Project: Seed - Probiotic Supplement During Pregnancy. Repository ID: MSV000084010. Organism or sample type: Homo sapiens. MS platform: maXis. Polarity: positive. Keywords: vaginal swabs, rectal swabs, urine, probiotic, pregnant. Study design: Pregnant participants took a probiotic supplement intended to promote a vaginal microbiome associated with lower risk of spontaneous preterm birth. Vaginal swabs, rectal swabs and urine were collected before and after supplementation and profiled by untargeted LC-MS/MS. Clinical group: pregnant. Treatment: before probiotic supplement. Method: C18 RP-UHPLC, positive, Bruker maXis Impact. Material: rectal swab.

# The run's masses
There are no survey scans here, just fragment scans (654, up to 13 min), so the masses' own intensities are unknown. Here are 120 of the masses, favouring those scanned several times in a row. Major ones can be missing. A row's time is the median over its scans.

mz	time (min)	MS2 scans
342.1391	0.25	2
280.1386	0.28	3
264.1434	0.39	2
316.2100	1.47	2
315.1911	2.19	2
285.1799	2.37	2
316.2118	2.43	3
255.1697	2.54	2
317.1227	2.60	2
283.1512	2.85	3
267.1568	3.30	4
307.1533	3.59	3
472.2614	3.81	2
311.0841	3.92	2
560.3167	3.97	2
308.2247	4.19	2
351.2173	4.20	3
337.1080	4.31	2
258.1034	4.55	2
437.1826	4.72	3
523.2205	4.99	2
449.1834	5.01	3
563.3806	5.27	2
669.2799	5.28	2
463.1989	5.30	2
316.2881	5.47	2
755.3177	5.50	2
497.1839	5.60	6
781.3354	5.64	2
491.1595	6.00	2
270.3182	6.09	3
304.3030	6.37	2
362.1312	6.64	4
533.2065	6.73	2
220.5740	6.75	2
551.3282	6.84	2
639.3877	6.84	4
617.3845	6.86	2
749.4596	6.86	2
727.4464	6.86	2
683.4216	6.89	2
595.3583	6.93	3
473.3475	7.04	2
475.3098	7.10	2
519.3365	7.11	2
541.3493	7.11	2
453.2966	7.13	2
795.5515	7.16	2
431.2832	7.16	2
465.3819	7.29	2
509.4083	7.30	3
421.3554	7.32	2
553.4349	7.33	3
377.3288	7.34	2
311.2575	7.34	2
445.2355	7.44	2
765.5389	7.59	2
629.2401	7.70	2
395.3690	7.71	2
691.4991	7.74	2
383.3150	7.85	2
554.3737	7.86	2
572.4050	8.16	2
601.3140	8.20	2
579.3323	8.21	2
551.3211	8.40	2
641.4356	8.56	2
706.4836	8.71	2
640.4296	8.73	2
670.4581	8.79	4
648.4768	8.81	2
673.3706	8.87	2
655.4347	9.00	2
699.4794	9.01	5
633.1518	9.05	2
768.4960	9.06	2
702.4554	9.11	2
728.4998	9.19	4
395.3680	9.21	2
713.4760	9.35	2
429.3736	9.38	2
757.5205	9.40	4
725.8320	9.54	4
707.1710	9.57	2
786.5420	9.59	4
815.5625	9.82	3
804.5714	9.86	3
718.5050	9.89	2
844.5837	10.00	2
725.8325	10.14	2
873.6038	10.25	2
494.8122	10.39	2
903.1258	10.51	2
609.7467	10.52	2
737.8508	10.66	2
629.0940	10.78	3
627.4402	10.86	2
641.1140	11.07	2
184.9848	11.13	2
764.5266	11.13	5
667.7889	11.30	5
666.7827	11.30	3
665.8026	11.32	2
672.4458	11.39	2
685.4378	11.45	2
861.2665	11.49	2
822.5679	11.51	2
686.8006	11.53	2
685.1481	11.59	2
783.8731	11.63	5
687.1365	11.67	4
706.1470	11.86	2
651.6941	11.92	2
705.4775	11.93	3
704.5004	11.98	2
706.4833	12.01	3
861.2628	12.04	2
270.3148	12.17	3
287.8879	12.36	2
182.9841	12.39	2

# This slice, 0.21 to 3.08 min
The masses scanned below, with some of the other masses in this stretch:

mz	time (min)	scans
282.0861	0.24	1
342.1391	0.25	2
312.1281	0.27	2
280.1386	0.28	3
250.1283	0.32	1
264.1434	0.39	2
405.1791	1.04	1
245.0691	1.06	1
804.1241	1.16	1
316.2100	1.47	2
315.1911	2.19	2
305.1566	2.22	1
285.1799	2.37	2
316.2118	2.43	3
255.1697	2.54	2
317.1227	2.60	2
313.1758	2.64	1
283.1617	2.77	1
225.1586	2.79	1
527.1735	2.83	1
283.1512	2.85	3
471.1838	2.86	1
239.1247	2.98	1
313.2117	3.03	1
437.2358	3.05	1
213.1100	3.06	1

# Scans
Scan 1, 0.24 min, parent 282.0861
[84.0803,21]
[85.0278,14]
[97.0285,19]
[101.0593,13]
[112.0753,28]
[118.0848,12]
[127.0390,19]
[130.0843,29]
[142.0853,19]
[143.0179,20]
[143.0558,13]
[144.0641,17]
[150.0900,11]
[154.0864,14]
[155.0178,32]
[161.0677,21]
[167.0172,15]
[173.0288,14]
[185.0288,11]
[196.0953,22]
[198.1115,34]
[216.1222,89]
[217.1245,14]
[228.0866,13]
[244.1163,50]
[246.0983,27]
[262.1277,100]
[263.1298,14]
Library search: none. No confident formula. Low-mass fragments fit 118.0848 C5H12NO2+, 84.0803 C5H10N+.

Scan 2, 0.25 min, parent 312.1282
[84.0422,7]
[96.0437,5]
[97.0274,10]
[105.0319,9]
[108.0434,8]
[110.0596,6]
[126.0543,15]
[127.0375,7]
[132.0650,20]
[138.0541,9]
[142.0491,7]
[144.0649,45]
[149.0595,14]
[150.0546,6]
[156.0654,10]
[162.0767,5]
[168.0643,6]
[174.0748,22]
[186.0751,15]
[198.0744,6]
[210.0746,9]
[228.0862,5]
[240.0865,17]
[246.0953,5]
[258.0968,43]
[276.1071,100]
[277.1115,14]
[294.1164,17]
Likely formula C11H21NO9 ([M+H]+, ion C11H22NO9+). A better scan would help confirm this.
Assigned peaks:
96.0437: C5H6NO+
97.0274: C5H5O2+
105.0319: C7H5O+
108.0434: C6H6NO+
110.0596: C6H8NO+
126.0543: C6H8NO2+
127.0375: C6H7O3+
132.0650: C5H10NO3+ (loss of C6H12O6)
138.0541: C7H8NO2+
142.0491: C6H8NO3+
144.0649: C6H10NO3+ (loss of C5H12O6)
149.0595: C9H9O2+
150.0546: C8H8NO2+
156.0654: C7H10NO3+
162.0767: C6H12NO4+ (loss of C5H10O5)
168.0643: C8H10NO3+
174.0748: C7H12NO4+ (loss of C4H10O5)
186.0751: C8H12NO4+
210.0746: C10H12NO4+
228.0862: C10H14NO5+
240.0865: C11H14NO5+
246.0953: C10H16NO6+
258.0968: C11H16NO6+ (loss of 3 H2O)
276.1071: C11H18NO7+ (loss of 2 H2O)
294.1164: C11H20NO8+ (loss of H2O)

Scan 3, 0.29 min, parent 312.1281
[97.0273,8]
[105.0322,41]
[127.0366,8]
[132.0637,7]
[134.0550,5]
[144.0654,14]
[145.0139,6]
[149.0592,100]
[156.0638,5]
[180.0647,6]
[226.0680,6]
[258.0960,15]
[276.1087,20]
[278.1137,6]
Likely formula C11H21NO9 ([M+H]+, ion C11H22NO9+). A better scan would help confirm this.
Assigned peaks:
97.0273: C5H5O2+
105.0322: C7H5O+
144.0654: C6H10NO3+ (loss of C5H12O6)
145.0139: C5H5O5+
149.0592: C9H9O2+
180.0647: C9H10NO3+
258.0960: C11H16NO6+ (loss of 3 H2O)
276.1087: C11H18NO7+ (loss of 2 H2O)

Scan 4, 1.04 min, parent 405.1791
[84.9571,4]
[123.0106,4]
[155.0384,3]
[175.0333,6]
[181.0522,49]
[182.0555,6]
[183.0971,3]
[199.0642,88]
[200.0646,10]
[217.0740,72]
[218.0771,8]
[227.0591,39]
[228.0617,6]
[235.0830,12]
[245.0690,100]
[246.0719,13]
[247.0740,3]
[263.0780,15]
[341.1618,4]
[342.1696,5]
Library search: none. Formula candidates: C19H25N4O6+ 0.17.

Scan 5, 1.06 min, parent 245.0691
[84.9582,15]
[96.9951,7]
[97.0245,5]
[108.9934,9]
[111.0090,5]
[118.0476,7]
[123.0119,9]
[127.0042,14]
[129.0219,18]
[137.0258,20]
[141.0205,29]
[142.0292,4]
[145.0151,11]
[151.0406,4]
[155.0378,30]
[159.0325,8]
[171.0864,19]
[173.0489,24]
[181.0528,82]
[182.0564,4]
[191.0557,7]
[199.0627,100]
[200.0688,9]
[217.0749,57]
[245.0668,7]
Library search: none. No confident formula. Precursor loses CO to 217.0749, CH2O2 to 199.0627, CH2O2 + H2O to 181.0528.

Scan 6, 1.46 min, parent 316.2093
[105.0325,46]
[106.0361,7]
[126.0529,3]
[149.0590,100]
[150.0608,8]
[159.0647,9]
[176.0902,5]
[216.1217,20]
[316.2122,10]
Best ion formula, uncertain: C16H30NO5+. A better scan would help confirm this.
Assigned peaks:
105.0325: C7H5O+
149.0590: C9H9O2+
159.0647: C7H11O4+ (loss of C9H19NO)
176.0902: C7H14NO4+ (loss of C9H16O)
216.1217: C10H18NO4+ (loss of C6H12O)
316.2122: C16H30NO5+ (precursor)
Chance of each structure for C16H29NO5 [M+H]+:
COC(=O)CCC(=O)OCCN1C(C)(C)CC(O)CC1(C)C (22%)
C=C(CC(=O)OC)OOCCN1C(C)(C)CC(O)CC1(C)C (4%)
COC(=O)CCC(=O)OCCN1C(C)(C)CCC(O)C1(C)C (3%)
not listed (71%)

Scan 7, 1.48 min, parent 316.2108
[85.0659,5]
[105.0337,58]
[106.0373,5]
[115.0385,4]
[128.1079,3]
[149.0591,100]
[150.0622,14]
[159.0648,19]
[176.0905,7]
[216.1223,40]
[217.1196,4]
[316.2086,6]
Tentatively COC(=O)CCC(=O)OCCN1C(C)(C)CC(O)CC1(C)C or a related isomer (C16H29NO5, [M+H]+). A better scan would help confirm this.
Assigned peaks:
85.0659: C5H9O+
105.0337: C7H5O+
149.0591: C9H9O2+
159.0648: C7H11O4+ (loss of C9H19NO)
176.0905: C7H14NO4+ (loss of C9H16O)
216.1223: C10H18NO4+ (loss of C6H12O)
Chance of each structure for C16H29NO5 [M+H]+:
COC(=O)CCC(=O)OCCN1C(C)(C)CC(O)CC1(C)C (33%)
C=C(CC(=O)OC)OOCCN1C(C)(C)CC(O)CC1(C)C (6%)
COC(=O)CCC(=O)OCCN1C(C)(C)CCC(O)C1(C)C (4%)
not listed (57%)

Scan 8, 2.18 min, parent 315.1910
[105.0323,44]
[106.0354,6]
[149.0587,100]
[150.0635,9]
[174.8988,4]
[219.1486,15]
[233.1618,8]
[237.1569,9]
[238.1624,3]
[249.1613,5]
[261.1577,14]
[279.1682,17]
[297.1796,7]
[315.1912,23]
Likely formula C15H26N2O5 ([M+H]+, ion C15H27N2O5+). A better scan would help confirm this.
Assigned peaks:
105.0323: C7H5O+
149.0587: C9H9O2+
219.1486: C13H19N2O+
249.1613: C14H21N2O2+
279.1682: C15H23N2O3+ (loss of 2 H2O)
297.1796: C15H25N2O4+ (loss of H2O)
315.1912: C15H27N2O5+ (precursor)

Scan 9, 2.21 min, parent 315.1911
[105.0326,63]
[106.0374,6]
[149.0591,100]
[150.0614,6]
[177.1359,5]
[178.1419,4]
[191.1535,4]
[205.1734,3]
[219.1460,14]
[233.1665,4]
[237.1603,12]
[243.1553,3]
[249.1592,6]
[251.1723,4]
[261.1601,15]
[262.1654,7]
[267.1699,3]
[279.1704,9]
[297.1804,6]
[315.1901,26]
Likely formula C15H26N2O5 ([M+H]+, ion C15H27N2O5+). A better scan would help confirm this.
Assigned peaks:
105.0326: C7H5O+
149.0591: C9H9O2+
191.1535: C12H19N2+ (loss of C3H8O5)
233.1665: C14H21N2O+
237.1603: C13H21N2O2+ (loss of C2H6O3)
249.1592: C14H21N2O2+
261.1601: C15H21N2O2+ (loss of 3 H2O)
279.1704: C15H23N2O3+ (loss of 2 H2O)
297.1804: C15H25N2O4+ (loss of H2O)
315.1901: C15H27N2O5+ (precursor)

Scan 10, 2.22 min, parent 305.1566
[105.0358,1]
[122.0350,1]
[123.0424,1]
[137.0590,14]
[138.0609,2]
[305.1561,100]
[M+Na]+ of C12H26O7; best candidate, uncertain: Hexaethylene glycol, OCCOCCOCCOCCOCCOCCO. This ion alone may not settle the call.

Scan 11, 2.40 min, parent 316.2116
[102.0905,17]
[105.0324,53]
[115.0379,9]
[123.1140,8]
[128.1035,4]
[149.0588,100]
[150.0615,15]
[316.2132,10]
A weak lead: CAR 9:1;O, C16H29NO5, [M+H]+. A better scan would help confirm this.
Assigned peaks:
102.0905: C5H12NO+
105.0324: C7H5O+
115.0379: C5H7O3+
149.0588: C9H9O2+
316.2132: C16H30NO5+ (precursor)

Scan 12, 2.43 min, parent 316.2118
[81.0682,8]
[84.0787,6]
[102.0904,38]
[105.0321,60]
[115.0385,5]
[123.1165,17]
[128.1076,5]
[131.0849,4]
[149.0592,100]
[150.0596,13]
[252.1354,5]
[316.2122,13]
A weak lead: CAR 9:1;O, C16H29NO5, [M+H]+. A better scan would help confirm this.
Assigned peaks:
81.0682: C6H9+
102.0904: C5H12NO+
105.0321: C7H5O+
115.0385: C5H7O3+
123.1165: C9H15+ (loss of C7H15NO5)
128.1076: C7H14NO+ (loss of C9H16O4)
131.0849: C10H11+
149.0592: C9H9O2+
316.2122: C16H30NO5+ (precursor)

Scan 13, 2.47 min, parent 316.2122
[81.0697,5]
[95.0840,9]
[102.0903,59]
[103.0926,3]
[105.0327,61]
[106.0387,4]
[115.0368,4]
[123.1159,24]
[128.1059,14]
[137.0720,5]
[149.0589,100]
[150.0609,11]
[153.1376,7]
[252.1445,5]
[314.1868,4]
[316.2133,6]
A weak lead: CAR 9:1;O, C16H29NO5, [M+H]+. A better scan would help confirm this.
Assigned peaks:
81.0697: C6H9+
95.0840: C7H11+
102.0903: C5H12NO+
105.0327: C7H5O+
123.1159: C9H15+ (loss of C7H15NO5)
128.1059: C7H14NO+ (loss of C9H16O4)
149.0589: C9H9O2+
316.2133: C16H30NO5+ (precursor)

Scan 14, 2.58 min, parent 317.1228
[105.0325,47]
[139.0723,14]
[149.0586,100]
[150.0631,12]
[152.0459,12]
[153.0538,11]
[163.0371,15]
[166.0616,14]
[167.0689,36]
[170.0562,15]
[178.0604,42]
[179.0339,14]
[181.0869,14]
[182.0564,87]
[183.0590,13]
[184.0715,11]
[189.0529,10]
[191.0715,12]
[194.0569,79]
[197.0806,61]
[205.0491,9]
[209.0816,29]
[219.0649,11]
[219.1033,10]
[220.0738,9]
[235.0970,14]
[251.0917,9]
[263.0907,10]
Likely formula C14H20O8 ([M+H]+, ion C14H21O8+). A better scan would help confirm this.
Assigned peaks:
105.0325: C7H5O+
149.0586: C9H9O2+ (loss of C5H12O6)
153.0538: C8H9O3+ (loss of C6H12O5)
167.0689: C9H11O3+ (loss of C5H10O5)
181.0869: C10H13O3+ (loss of C4H8O5)
189.0529: C11H9O3+
191.0715: C11H11O3+
197.0806: C10H13O4+ (loss of C4H8O4)
205.0491: C11H9O4+
209.0816: C11H13O4+ (loss of C3H8O4)
219.0649: C12H11O4+
219.1033: C13H15O3+
235.0970: C13H15O4+
251.0917: C13H15O5+
263.0907: C14H15O5+ (loss of 3 H2O)

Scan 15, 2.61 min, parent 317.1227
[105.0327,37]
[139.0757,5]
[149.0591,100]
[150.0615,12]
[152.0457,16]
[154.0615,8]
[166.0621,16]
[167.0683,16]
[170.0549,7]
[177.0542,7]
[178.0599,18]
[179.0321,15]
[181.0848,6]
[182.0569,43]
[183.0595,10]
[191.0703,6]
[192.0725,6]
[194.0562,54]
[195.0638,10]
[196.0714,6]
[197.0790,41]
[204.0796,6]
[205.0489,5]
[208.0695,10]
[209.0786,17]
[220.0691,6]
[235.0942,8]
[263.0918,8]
Likely formula C14H20O8 ([M+H]+, ion C14H21O8+). A better scan would help confirm this.
Assigned peaks:
105.0327: C7H5O+
139.0757: C8H11O2+ (loss of C6H10O6)
149.0591: C9H9O2+ (loss of C5H12O6)
181.0848: C10H13O3+ (loss of C4H8O5)
191.0703: C11H11O3+
195.0638: C10H11O4+ (loss of C4H10O4)
197.0790: C10H13O4+ (loss of C4H8O4)
205.0489: C11H9O4+
235.0942: C13H15O4+
263.0918: C14H15O5+ (loss of 3 H2O)

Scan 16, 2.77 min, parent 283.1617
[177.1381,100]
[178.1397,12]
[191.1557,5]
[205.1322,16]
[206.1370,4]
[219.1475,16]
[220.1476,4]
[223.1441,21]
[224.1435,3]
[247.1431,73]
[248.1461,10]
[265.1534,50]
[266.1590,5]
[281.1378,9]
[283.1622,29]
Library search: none. Formula candidates: C12H24N2NaO4+ 0.09. Precursor loses H2O to 265.1534, CH2O2 + H2O to 219.1475.

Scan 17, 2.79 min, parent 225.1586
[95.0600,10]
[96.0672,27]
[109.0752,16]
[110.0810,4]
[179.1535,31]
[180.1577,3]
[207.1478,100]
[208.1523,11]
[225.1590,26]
[M+H]+ of C12H20N2O2; best candidate, uncertain: 8-(1-methylimidazol-2-yl)octanoic acid, Cn1ccnc1CCCCCCCC(=O)O.
Assigned peaks:
95.0600: C5H7N2+ (loss of C7H14O2)
109.0752: C6H9N2+ (loss of C6H12O2)
179.1535: C11H19N2+ (loss of CH2O2)
207.1478: C12H19N2O+ (loss of H2O)
225.1590: C12H21N2O2+ (precursor)
Chance of each structure for C12H20N2O2 [M+H]+:
8-(1-methylimidazol-2-yl)octanoic acid, Cn1ccnc1CCCCCCCC(=O)O (50%)
not listed (50%)

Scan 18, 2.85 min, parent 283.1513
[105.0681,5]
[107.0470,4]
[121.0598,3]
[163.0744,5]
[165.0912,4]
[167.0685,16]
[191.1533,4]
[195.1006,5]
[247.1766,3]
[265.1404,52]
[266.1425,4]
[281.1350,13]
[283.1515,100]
Best ion formula, uncertain: C13H24NaO5+.
Assigned peaks:
107.0470: C5H8NaO+ (loss of C8H16O4)
165.0912: C10H13O2+
167.0685: C7H12NaO3+ (loss of C6H12O2)
265.1404: C13H22NaO4+ (loss of H2O)
283.1515: C13H24NaO5+ (precursor)

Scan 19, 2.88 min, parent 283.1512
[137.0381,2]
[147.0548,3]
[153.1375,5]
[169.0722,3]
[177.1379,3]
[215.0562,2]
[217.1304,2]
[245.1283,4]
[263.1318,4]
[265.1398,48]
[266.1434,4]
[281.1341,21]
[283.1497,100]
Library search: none. Formula candidates: C10H23N2O7+ 0.22. Precursor loses H2O to 265.1398.

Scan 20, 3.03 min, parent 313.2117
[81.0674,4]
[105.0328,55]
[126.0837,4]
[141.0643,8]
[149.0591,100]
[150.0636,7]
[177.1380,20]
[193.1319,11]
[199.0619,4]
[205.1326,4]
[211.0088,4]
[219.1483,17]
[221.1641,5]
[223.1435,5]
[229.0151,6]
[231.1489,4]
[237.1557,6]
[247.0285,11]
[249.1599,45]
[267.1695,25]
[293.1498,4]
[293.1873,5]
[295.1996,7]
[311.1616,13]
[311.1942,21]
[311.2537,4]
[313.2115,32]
Best ion formula, uncertain: C16H29N2O4+. This ion alone may not settle the call.
Assigned peaks:
105.0328: C7H5O+
141.0643: C6H9N2O2+ (loss of C10H20O2)
149.0591: C9H9O2+
177.1380: C11H17N2+ (loss of C5H12O4)
219.1483: C13H19N2O+
221.1641: C13H21N2O+ (loss of C3H8O3)
223.1435: C12H19N2O2+ (loss of C4H10O2)
249.1599: C14H21N2O2+
267.1695: C14H23N2O3+ (loss of C2H6O)
295.1996: C16H27N2O3+ (loss of H2O)
313.2115: C16H29N2O4+ (precursor)

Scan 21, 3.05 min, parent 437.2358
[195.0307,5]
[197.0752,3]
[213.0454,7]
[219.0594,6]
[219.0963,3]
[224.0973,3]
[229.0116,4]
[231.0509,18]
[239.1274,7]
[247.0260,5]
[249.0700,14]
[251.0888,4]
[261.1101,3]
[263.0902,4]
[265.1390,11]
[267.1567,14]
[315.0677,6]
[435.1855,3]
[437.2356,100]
Ion formula C18H38NaO10+; adduct and structure open. This ion alone may not settle the call.

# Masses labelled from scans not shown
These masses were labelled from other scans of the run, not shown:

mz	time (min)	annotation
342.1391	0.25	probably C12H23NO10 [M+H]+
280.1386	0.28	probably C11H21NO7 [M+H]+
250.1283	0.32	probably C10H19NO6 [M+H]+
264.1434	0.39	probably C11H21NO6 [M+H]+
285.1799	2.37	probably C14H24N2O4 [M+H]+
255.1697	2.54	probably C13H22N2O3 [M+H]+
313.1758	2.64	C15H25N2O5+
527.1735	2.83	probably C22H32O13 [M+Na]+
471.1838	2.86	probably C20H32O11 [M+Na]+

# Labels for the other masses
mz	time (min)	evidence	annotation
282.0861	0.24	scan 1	no label
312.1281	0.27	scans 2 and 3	probably C11H21NO9 [M+H]+
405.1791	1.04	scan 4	no label
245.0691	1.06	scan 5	no label
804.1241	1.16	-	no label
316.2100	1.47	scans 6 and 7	tentatively COC(=O)CCC(=O)OCCN1C(C)(C)CC(O)CC1(C)C or an isomer, C16H29NO5 [M+H]+, usually a lab contaminant
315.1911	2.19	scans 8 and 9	probably C15H26N2O5 [M+H]+
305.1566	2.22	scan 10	tentatively Hexaethylene glycol, C12H26O7 [M+Na]+, usually a lab contaminant
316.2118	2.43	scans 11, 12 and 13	tentatively CAR 9:1;O, C16H29NO5 [M+H]+
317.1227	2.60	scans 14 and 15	probably C14H20O8 [M+H]+
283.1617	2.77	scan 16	no label
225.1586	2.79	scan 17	tentatively 8-(1-methylimidazol-2-yl)octanoic acid, C12H20N2O2 [M+H]+
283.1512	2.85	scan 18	tentatively C13H24NaO5+
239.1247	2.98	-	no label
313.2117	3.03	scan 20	tentatively C16H29N2O4+
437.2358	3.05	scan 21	probably C18H38NaO10+
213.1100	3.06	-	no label